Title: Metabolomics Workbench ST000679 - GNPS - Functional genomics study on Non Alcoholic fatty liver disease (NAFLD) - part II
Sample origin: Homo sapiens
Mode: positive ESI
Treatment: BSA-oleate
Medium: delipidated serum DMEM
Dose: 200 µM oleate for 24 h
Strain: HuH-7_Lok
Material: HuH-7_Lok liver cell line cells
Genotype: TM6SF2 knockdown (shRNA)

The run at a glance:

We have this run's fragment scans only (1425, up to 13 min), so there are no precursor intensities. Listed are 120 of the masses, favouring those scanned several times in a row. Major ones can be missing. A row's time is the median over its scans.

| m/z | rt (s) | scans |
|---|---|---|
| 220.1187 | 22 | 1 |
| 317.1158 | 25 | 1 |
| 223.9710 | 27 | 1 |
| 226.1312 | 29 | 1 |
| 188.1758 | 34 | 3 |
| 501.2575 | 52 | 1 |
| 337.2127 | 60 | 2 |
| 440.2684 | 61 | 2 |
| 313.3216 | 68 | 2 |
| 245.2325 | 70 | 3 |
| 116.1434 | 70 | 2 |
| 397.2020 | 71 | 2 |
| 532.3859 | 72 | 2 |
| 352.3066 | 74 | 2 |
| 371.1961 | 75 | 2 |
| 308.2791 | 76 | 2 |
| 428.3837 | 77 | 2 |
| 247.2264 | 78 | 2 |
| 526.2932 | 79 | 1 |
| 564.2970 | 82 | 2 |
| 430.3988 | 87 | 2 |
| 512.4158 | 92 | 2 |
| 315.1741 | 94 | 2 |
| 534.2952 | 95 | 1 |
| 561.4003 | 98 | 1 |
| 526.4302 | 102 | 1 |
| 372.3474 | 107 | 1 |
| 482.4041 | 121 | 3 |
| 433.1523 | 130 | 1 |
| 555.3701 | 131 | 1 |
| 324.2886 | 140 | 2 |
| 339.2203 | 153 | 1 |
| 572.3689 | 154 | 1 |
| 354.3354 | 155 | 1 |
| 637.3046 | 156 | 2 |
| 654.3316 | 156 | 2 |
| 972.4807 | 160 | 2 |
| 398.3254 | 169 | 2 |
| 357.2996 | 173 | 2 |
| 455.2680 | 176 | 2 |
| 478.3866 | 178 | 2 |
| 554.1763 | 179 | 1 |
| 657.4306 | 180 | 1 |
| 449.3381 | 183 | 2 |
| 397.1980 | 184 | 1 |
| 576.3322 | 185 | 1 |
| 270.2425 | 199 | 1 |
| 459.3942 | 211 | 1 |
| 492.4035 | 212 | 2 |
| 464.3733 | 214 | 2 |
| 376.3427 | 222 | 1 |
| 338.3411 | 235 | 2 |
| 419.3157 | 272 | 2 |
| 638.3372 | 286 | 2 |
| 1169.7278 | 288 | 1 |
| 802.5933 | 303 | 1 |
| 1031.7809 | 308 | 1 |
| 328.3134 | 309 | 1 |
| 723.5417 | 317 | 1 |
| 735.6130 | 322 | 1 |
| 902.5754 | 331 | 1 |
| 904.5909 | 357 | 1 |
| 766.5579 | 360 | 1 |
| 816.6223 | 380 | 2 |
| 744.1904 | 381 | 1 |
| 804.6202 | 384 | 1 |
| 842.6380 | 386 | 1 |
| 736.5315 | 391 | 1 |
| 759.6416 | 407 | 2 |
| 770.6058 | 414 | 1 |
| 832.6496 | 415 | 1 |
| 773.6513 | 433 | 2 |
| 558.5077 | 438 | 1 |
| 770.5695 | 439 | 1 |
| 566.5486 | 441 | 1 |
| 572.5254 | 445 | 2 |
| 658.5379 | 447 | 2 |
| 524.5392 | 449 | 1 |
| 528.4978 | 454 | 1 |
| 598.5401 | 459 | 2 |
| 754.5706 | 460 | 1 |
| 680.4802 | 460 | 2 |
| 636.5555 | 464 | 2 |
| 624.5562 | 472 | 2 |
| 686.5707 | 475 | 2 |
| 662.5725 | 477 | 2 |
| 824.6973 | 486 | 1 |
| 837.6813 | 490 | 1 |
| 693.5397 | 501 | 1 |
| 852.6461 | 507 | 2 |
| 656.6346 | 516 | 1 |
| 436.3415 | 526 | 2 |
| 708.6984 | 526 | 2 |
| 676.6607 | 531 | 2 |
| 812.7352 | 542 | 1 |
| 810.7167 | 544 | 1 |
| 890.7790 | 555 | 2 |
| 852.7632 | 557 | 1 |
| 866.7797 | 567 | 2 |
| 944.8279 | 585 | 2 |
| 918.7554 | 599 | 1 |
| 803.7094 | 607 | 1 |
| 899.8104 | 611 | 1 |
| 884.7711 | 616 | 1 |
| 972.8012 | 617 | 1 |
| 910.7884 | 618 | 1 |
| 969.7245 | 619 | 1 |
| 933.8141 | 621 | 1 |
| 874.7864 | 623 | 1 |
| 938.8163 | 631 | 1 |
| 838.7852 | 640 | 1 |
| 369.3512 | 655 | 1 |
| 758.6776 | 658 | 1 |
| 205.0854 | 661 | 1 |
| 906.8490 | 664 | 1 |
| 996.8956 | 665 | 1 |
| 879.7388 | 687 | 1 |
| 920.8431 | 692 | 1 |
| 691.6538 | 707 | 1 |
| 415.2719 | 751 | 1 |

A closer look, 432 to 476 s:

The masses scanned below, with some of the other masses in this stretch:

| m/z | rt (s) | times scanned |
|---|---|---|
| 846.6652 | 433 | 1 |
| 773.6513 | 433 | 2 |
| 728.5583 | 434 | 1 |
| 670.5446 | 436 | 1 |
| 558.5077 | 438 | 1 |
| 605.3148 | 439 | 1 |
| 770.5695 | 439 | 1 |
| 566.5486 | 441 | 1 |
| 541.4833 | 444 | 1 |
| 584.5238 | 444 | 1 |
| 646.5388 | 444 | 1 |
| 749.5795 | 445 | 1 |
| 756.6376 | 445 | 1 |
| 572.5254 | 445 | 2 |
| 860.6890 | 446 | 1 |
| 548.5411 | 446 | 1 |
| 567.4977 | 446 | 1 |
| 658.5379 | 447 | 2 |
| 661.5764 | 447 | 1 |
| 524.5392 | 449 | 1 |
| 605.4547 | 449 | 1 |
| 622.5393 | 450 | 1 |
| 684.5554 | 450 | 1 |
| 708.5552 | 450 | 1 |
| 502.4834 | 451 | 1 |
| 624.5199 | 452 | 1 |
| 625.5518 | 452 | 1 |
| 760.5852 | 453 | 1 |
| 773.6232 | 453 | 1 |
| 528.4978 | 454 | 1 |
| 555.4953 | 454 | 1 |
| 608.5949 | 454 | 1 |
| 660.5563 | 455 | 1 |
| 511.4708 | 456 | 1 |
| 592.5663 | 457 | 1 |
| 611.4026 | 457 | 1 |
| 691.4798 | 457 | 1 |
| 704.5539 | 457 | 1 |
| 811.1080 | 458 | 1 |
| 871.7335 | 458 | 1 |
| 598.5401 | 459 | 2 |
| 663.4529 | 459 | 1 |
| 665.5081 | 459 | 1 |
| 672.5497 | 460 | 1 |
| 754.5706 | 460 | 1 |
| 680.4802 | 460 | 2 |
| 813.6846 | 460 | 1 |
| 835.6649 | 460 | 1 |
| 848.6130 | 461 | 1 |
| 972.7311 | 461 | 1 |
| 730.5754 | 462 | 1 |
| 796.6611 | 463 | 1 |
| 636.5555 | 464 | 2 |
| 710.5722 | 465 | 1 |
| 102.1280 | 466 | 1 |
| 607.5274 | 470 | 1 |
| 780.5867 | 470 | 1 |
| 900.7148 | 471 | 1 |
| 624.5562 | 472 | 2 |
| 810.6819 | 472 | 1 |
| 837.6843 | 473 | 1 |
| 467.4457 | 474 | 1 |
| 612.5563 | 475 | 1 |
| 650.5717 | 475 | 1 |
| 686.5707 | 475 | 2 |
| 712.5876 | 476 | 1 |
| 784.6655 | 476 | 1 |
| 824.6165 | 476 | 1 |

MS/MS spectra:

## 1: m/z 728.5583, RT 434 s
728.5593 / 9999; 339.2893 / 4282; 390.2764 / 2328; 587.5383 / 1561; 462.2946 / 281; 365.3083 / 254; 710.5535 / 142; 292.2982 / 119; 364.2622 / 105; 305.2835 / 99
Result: A weak lead: PE O-36:3, C41H78NO7P, [M+H]+.
Peak formulas, by exact mass:
  339.2893 C21H39O3+
  390.2764 C20H41NO4P+
  587.5383 C39H71O3+
  728.5593 C41H79NO7P+ (precursor)

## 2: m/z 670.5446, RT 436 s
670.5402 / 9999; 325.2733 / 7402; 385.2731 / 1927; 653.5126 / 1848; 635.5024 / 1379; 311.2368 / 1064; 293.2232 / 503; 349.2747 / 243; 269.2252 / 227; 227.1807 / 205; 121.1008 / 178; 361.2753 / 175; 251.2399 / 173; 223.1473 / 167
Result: Ion formula probably C42H72NO5+. A better scan would help confirm this.
Peak formulas, by exact mass:
  311.2368 C22H31O+
  325.2733 C20H37O3+
  385.2731 C25H37O3+
  635.5024 C42H67O4+ (loss of H2O + NH3)
  653.5126 C42H69O5+ (loss of NH3)
  670.5402 C42H72NO5+ (precursor)

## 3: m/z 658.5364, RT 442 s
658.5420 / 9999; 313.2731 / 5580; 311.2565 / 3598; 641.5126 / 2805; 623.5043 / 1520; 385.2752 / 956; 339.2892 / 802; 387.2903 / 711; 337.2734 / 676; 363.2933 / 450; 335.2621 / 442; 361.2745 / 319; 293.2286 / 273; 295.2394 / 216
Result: Level 3: DG 38:6 | C41H68O5 | [M+NH4]+. Sum composition; the individual chains are not resolved.
Peak formulas, by exact mass:
  311.2565 C19H35O3+
  313.2731 C19H37O3+
  337.2734 C21H37O3+
  339.2892 C21H39O3+
  361.2745 C23H37O3+
  385.2752 C25H37O3+
  387.2903 C25H39O3+
  623.5043 C41H67O4+ (loss of H2O + NH3)
  641.5126 C41H69O5+ (loss of NH3)
  658.5420 C41H72NO5+ (precursor)

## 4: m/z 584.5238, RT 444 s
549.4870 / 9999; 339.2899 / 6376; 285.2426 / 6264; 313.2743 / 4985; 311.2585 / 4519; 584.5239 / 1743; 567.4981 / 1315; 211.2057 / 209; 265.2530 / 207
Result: [M+NH4]+ of DG 32:1, C35H66O5 (rule-based lipid annotation).
Peak formulas, by exact mass:
  285.2426 C17H33O3+
  311.2585 C19H35O3+
  313.2743 C19H37O3+
  339.2899 C21H39O3+
  549.4870 C35H65O4+ (loss of H2O + NH3)
  567.4981 C35H67O5+ (loss of NH3)
  584.5239 C35H70NO5+ (precursor)

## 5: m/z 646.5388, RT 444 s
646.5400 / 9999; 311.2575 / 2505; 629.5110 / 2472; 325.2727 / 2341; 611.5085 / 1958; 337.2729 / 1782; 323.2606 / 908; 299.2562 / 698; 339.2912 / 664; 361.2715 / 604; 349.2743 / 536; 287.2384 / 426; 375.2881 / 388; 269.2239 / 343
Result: Ion formula probably C40H72NO5+. Class: Glycerolipids.
Peak formulas, by exact mass:
  287.2384 C20H31O+
  299.2562 C18H35O3+
  311.2575 C19H35O3+
  323.2606 C23H33N+•
  325.2727 C20H37O3+
  337.2729 C21H37O3+
  349.2743 C22H37O3+
  361.2715 C23H37O3+
  375.2881 C24H39O3+
  629.5110 C40H69O5+ (loss of NH3)
  646.5400 C40H72NO5+ (precursor)

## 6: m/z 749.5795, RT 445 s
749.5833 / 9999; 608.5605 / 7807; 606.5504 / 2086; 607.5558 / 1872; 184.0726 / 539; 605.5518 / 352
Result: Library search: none. Formula candidates: C40H82N2O8P+, score 0.32. Precursor loses C2H8NO4P to 608.5605.

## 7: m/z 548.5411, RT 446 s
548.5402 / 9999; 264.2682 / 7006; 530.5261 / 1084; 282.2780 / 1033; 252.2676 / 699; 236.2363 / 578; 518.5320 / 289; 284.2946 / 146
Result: [M+H-H2O]+ of Cer 18:1;O2/18:0, C36H71NO3 (rule-based lipid annotation). Double-bond positions are not determined.
Peak formulas, by exact mass:
  236.2363 C16H30N+
  252.2676 C17H34N+
  264.2682 C18H34N+
  282.2780 C18H36NO+
  518.5320 C35H68NO+ (loss of CH2O)
  530.5261 C36H68NO+ (loss of H2O)
  548.5402 C36H70NO2+ (precursor)

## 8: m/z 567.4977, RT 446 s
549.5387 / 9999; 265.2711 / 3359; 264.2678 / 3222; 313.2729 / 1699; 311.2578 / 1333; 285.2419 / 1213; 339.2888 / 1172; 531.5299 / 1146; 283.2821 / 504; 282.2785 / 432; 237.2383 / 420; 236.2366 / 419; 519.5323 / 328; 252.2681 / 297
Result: Appears at about the same time as scan 4, and together they fit one molecule, C35H66O5, as [M+NH4]+ there and [M+H]+ here. So this ion is probably C35H67O5+.

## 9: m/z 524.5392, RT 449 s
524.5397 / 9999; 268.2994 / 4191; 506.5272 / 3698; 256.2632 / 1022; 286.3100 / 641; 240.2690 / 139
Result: C34H70NO2+; most likely C34H69NO2 as [M+H]+. No structure assigned.
Peak formulas, by exact mass:
  256.2632 C16H34NO+
  268.2994 C18H38N+
  286.3100 C18H40NO+
  506.5272 C34H68NO+ (loss of H2O)
  524.5397 C34H70NO2+ (precursor)

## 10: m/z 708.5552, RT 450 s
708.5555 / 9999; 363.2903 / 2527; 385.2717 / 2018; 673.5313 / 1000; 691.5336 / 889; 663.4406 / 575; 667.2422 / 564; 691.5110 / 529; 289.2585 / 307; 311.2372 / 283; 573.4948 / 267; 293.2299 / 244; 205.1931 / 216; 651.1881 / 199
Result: C45H74NO5+; most likely C45H70O5 as [M+NH4]+. No structure assigned. Class: Glycerolipids. A better scan would help confirm this.
Peak formulas, by exact mass:
  311.2372 C22H31O+
  363.2903 C23H39O3+
  385.2717 C25H37O3+
  708.5555 C45H74NO5+ (precursor)

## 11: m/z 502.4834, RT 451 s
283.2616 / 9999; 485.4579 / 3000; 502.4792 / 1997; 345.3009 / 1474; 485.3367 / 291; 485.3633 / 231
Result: C30H64NO4+; most likely C30H60O4 as [M+NH4]+. No structure assigned. Much of the strong signal is not assigned to this ion.

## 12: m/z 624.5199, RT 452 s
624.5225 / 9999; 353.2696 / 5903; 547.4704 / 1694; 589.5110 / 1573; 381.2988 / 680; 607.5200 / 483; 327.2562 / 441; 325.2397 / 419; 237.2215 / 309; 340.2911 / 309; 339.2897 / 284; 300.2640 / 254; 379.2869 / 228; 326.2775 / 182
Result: Ion formula probably C37H70NO6+.
Peak formulas, by exact mass:
  237.2215 C16H29O+
  339.2897 C21H39O3+
  353.2696 C21H37O4+
  381.2988 C23H41O4+
  547.4704 C35H63O4+ (loss of C2H7NO2)
  624.5225 C37H70NO6+ (precursor)

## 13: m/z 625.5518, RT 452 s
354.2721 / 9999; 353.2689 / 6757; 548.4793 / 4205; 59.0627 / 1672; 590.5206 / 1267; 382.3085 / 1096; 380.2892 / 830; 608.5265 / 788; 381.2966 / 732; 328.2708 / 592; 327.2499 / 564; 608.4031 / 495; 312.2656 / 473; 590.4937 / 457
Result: Ion formula probably C37H73N2O5+. This ion alone may not settle the call.

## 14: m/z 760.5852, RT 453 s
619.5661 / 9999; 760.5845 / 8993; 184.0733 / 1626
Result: Ion formula C42H83NO8P+; adduct and structure open. Class: Glycerophospholipids.
Peak formulas, by exact mass:
  184.0733 C5H15NO4P+
  619.5661 C40H75O4+
  760.5845 C42H83NO8P+ (precursor)

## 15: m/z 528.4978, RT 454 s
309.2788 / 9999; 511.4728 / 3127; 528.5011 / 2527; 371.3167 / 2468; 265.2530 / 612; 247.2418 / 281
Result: C32H66NO4+; most likely C32H62O4 as [M+NH4]+. No structure assigned. Much of the strong signal is not assigned to this ion.

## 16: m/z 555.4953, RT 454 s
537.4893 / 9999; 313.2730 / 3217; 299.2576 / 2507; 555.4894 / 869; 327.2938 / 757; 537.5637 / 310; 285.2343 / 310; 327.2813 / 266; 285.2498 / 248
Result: Ion formula probably C34H67O5+.
Peak formulas, by exact mass:
  299.2576 C18H35O3+
  313.2730 C19H37O3+
  537.4893 C34H65O4+ (loss of H2O)

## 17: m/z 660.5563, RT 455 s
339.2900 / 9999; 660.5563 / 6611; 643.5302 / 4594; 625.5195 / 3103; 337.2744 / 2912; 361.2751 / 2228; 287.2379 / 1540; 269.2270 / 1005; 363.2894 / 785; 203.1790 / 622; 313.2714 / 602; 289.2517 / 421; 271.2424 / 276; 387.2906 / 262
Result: DG 38:5, C41H70O5, [M+NH4]+; diacylglycerol by its class-specific fragments.
Peak formulas, by exact mass:
  203.1790 C15H23+
  269.2270 C20H29+
  287.2379 C20H31O+
  289.2517 C20H33O+
  337.2744 C21H37O3+
  339.2900 C21H39O3+
  361.2751 C23H37O3+
  363.2894 C23H39O3+
  625.5195 C41H69O4+ (loss of H2O + NH3)
  643.5302 C41H71O5+ (loss of NH3)
  660.5563 C41H74NO5+ (precursor)

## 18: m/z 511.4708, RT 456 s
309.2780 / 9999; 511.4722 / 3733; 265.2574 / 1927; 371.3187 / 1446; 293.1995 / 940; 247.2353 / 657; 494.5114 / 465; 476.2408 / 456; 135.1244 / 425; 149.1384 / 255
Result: Elutes with scan 15, and the two masses fit one molecule, C32H62O4, as [M+NH4]+ there and [M+H]+ here. That would make the ion C32H63O4+.
Peak formulas, by exact mass:
  309.2780 C20H37O2+
  511.4722 C32H63O4+ (precursor)

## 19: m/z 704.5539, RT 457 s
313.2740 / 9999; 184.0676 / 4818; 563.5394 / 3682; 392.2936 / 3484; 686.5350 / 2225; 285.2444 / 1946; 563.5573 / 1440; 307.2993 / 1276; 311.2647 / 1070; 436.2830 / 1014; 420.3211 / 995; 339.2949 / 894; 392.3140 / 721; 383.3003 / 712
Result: Ion formula probably C39H79NO7P+. A better scan would help confirm this.
Peak formulas, by exact mass:
  285.2444 C20H31N+•
  307.2993 C21H39O+
  313.2740 C19H37O3+
  392.2936 C20H43NO4P+
  420.3211 C22H47NO4P+
  436.2830 C21H43NO6P+
  563.5394 C37H71O3+

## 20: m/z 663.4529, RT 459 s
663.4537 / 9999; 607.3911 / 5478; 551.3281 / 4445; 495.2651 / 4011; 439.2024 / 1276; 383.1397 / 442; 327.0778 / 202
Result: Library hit: Tris(2,4-di-tert-butylphenyl)phosphate; C42H63O4P; [M+H]+; CC(C)(C)c1ccc(OP(=O)(Oc2ccc(C(C)(C)C)cc2C(C)(C)C)Oc2ccc(C(C)(C)C)cc2C(C)(C)C)c(C(C)(C)C)c1. No standard was run, so an isomer is possible. Compound class: Organic acids and derivatives > Organic phosphoric acids and derivatives.
Peak formulas, by exact mass:
  383.1397 C22H24O4P+
  439.2024 C26H32O4P+
  495.2651 C30H40O4P+
  551.3281 C34H48O4P+
  607.3911 C38H56O4P+ (loss of C4H8)
  663.4537 C42H64O4P+ (precursor)

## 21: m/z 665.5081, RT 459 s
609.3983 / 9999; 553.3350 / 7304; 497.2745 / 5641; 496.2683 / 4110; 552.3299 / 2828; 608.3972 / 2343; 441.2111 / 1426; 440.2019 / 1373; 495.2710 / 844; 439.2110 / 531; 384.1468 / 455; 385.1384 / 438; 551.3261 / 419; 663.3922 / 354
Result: Appears at about the same time as scan 17, and the two masses fit one molecule, C41H70O5, as [M+NH4]+ there and [M+Na]+ here. That would make the ion C41H70NaO5+.

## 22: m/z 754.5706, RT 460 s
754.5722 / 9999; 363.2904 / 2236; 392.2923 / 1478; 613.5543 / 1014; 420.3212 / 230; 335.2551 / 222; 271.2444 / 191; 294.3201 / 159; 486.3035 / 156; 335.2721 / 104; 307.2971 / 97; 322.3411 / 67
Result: A weak lead: PE O-38:4, C43H80NO7P, [M+H]+.
Peak formulas, by exact mass:
  363.2904 C23H39O3+
  420.3212 C22H47NO4P+
  613.5543 C41H73O3+
  754.5722 C43H81NO7P+ (precursor)

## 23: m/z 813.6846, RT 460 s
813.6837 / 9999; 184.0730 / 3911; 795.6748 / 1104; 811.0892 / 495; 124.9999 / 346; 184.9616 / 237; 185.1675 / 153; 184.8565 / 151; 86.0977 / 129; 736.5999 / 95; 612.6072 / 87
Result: sphingomyelin; SM 42:2;O2; C47H93N2O6P; [M+H]+. Sum composition; the individual chains are not resolved.
Peak formulas, by exact mass:
  124.9999 C2H6O4P+
  184.0730 C5H15NO4P+
  795.6748 C47H92N2O5P+ (loss of H2O)
  813.6837 C47H94N2O6P+ (precursor)

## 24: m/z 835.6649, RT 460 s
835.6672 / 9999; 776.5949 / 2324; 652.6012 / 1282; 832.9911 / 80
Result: Comes out with scan 23, and together they fit one molecule, C47H93N2O6P, as [M+H]+ there and [M+Na]+ here. Likely the lipid SM 42:2;O2 (C47H93N2O6P, [M+Na]+).
Peak formulas, by exact mass:
  776.5949 C44H84NNaO6P+ (loss of C3H9N)
  835.6672 C47H93N2NaO6P+ (precursor)

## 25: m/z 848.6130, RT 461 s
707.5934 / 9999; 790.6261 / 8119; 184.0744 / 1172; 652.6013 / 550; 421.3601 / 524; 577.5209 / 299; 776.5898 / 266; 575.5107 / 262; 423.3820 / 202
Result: Ion formula probably C49H87NO8P+.

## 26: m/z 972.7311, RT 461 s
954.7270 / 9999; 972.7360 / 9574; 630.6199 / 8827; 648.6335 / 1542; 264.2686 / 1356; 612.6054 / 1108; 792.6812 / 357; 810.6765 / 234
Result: A weak lead: Hex2Cer 42:2;O2, C54H101NO13, [M+H]+.
Peak formulas, by exact mass:
  264.2686 C18H34N+
  612.6054 C42H78NO+
  630.6199 C42H80NO2+
  954.7270 C54H100NO12+ (loss of H2O)
  972.7360 C54H102NO13+ (precursor)

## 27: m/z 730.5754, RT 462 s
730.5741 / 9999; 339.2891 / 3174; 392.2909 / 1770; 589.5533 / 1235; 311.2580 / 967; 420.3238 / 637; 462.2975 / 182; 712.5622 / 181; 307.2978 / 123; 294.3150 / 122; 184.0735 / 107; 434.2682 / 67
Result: A weak lead: PE O-36:2, C41H80NO7P, [M+H]+.
Peak formulas, by exact mass:
  311.2580 C19H35O3+
  339.2891 C21H39O3+
  392.2909 C20H43NO4P+
  420.3238 C22H47NO4P+
  462.2975 C23H45NO6P+
  589.5533 C39H73O3+
  712.5622 C41H79NO6P+ (loss of H2O)
  730.5741 C41H81NO7P+ (precursor)

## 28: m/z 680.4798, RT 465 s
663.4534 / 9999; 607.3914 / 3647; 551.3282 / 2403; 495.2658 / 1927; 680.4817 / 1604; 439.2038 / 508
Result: Comes out with scan 20, and the two masses fit one molecule, C42H63O4P, as [M+H]+ there and [M+NH4]+ here. [M+NH4]+ of C42H63O4P, probably Tris(2,4-di-tert-butylphenyl)phosphate, CC(C)(C)c1ccc(OP(=O)(Oc2ccc(C(C)(C)C)cc2C(C)(C)C)Oc2ccc(C(C)(C)C)cc2C(C)(C)C)c(C(C)(C)C)c1. Class: Organic phosphoric acids and derivatives.
Peak formulas, by exact mass:
  439.2038 C26H32O4P+
  495.2658 C30H40O4P+
  551.3282 C34H48O4P+
  607.3914 C38H56O4P+ (loss of C4H11N)
  663.4534 C42H64O4P+ (loss of NH3)
  680.4817 C42H67NO4P+ (precursor)
Ranked candidates for C42H63O4P [M+NH4]+:
  Tris(2,4-di-tert-butylphenyl)phosphate, CC(C)(C)c1ccc(OP(=O)(Oc2ccc(C(C)(C)C)cc2C(C)(C)C)Oc2ccc(C(C)(C)C)cc2C(C)(C)C)c(C(C)(C)C)c1 (0.73)
  tris(3,5-ditert-butylphenyl) phosphate, CC(C)(C)c1cc(OP(=O)(Oc2cc(C(C)(C)C)cc(C(C)(C)C)c2)Oc2cc(C(C)(C)C)cc(C(C)(C)C)c2)cc(C(C)(C)C)c1 (0.04)
  not listed (0.23)

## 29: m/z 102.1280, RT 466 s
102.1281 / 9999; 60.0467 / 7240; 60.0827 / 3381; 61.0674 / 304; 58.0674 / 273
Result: Ion formula probably C6H16N+.

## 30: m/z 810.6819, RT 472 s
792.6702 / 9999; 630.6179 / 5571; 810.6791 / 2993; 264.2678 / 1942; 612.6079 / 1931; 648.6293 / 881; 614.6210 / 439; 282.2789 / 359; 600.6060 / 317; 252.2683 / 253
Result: A weak lead: HexCer 42:2;O2, C48H91NO8, [M+H]+.
Peak formulas, by exact mass:
  264.2678 C18H34N+
  612.6079 C42H78NO+
  614.6210 C42H80NO+
  630.6179 C42H80NO2+
  648.6293 C42H82NO3+
  792.6702 C48H90NO7+ (loss of H2O)
  810.6791 C48H92NO8+ (precursor)

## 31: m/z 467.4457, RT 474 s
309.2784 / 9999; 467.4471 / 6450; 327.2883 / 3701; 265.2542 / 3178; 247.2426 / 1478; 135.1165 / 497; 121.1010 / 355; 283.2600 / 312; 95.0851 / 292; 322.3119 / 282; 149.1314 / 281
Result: Ion formula probably C30H59O3+. Class: Fatty Acyls.
Peak formulas, by exact mass:
  135.1165 C10H15+
  247.2426 C18H31+
  309.2784 C20H37O2+
  327.2883 C20H39O3+
  467.4471 C30H59O3+ (precursor)

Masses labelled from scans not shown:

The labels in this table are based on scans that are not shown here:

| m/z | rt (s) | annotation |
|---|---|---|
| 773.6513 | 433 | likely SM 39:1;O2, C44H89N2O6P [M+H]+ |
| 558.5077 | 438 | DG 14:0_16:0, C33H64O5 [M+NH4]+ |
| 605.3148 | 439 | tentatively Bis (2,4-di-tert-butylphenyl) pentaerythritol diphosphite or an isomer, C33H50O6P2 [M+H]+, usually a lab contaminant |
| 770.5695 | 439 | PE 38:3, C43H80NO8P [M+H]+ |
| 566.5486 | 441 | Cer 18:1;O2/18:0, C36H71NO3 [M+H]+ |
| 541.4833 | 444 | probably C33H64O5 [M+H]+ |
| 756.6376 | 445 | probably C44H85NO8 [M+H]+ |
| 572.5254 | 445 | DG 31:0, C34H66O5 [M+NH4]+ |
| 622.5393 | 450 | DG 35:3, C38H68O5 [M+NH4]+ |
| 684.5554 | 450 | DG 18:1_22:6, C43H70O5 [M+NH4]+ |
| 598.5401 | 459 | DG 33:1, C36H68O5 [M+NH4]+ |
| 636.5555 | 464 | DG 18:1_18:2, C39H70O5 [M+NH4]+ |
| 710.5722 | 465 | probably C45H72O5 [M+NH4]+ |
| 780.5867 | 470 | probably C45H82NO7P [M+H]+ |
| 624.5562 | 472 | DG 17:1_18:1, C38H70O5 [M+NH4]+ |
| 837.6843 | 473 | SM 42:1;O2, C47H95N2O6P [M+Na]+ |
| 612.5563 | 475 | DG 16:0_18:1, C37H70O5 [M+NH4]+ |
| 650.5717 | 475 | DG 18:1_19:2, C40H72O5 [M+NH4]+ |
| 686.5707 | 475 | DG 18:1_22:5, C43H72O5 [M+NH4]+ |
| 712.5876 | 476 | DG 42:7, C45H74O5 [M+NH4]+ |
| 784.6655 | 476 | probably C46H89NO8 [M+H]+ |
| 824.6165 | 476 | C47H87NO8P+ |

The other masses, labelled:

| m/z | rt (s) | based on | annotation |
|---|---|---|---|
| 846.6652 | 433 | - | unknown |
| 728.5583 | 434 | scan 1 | tentatively PE O-36:3, C41H78NO7P [M+H]+ |
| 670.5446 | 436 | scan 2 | tentatively C42H72NO5+ |
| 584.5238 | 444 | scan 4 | DG 32:1, C35H66O5 [M+NH4]+ |
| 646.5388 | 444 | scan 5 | tentatively C40H72NO5+ |
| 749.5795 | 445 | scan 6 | unknown |
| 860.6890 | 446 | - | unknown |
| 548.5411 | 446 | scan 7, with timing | probably [M+H-H2O]+ of the molecule that gives 566.5486 (Cer 18:1;O2/18:0) |
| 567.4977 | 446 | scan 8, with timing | probably [M+H]+ of the molecule that gives 584.5238 (DG 32:1) |
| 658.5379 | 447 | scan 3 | DG 38:6, C41H68O5 [M+NH4]+ |
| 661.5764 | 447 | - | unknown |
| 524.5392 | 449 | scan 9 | probably C34H69NO2 [M+H]+ |
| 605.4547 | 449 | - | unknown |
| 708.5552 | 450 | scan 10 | probably C45H70O5 [M+NH4]+ |
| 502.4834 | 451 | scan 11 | probably C30H60O4 [M+NH4]+ (the spectrum may be mixed) |
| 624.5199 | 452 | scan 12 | tentatively C37H70NO6+ |
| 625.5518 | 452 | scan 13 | tentatively C37H73N2O5+ |
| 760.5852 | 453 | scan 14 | C42H83NO8P+ |
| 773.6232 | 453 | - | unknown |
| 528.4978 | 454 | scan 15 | probably C32H62O4 [M+NH4]+ (the spectrum may be mixed) |
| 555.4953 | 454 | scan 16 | tentatively C34H67O5+ |
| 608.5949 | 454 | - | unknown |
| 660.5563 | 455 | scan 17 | DG 38:5, C41H70O5 [M+NH4]+ |
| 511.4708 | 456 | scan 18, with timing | probably [M+H]+ of the molecule that gives 528.4978 (C32H62O4) |
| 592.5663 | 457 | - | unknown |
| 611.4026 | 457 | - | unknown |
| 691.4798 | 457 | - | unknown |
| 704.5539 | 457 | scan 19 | tentatively C39H79NO7P+ |
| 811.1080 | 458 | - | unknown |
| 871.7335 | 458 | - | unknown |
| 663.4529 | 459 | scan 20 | putatively Tris(2,4-di-tert-butylphenyl)phosphate, C42H63O4P [M+H]+, usually a lab contaminant |
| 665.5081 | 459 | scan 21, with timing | probably [M+Na]+ of the molecule that gives 660.5563 (DG 38:5) |
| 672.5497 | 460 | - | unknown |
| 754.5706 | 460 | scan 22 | tentatively PE O-38:4, C43H80NO7P [M+H]+ |
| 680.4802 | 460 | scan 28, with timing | probably [M+NH4]+ of the molecule that gives 663.4529 (putatively Tris(2,4-di-tert-butylphenyl)phosphate), usually a lab contaminant |
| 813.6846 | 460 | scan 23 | SM 42:2;O2, C47H93N2O6P [M+H]+ |
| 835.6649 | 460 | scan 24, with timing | probably [M+Na]+ of the molecule that gives 813.6846 (SM 42:2;O2) |
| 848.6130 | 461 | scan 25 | tentatively C49H87NO8P+ |
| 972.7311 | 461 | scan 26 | tentatively Hex2Cer 42:2;O2, C54H101NO13 [M+H]+ |
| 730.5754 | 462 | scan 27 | tentatively PE O-36:2, C41H80NO7P [M+H]+ |
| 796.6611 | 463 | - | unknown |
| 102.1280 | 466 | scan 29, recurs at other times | tentatively C6H16N+ (perhaps background, or a peak's tail) |
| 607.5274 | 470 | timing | probably [M+H]+ of the molecule that gives 624.5562 (DG 17:1_18:1) |
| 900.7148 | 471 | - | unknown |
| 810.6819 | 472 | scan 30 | tentatively HexCer 42:2;O2, C48H91NO8 [M+H]+ |
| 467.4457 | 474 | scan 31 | tentatively C30H59O3+ |

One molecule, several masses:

- At 441 s, 2 masses probably come from one molecule, Cer 18:1;O2/18:0 (C36H71NO3): 566.5486 [M+H]+ and 548.5411 [M+H-H2O]+.
- At 444 s, 2 masses probably come from one molecule, DG 32:1 (C35H66O5): 584.5238 [M+NH4]+ and 567.4977 [M+H]+.
- At 454 s, 2 masses probably come from one molecule, C32H62O4: 528.4978 [M+NH4]+ and 511.4708 [M+H]+.
- At 455 s, 2 masses probably come from one molecule, DG 38:5 (C41H70O5): 660.5563 [M+NH4]+ and 665.5081 [M+Na]+.
- At 459 s, 2 masses probably come from one molecule, putatively Tris(2,4-di-tert-butylphenyl)phosphate (C42H63O4P), usually a lab contaminant: 663.4529 [M+H]+ and 680.4802 [M+NH4]+.
- At 460 s, 2 masses probably come from one molecule, SM 42:2;O2 (C47H93N2O6P): 813.6846 [M+H]+ and 835.6649 [M+Na]+.
- At 472 s, 2 masses probably come from one molecule, DG 17:1_18:1 (C38H70O5): 624.5562 [M+NH4]+ and 607.5274 [M+H]+.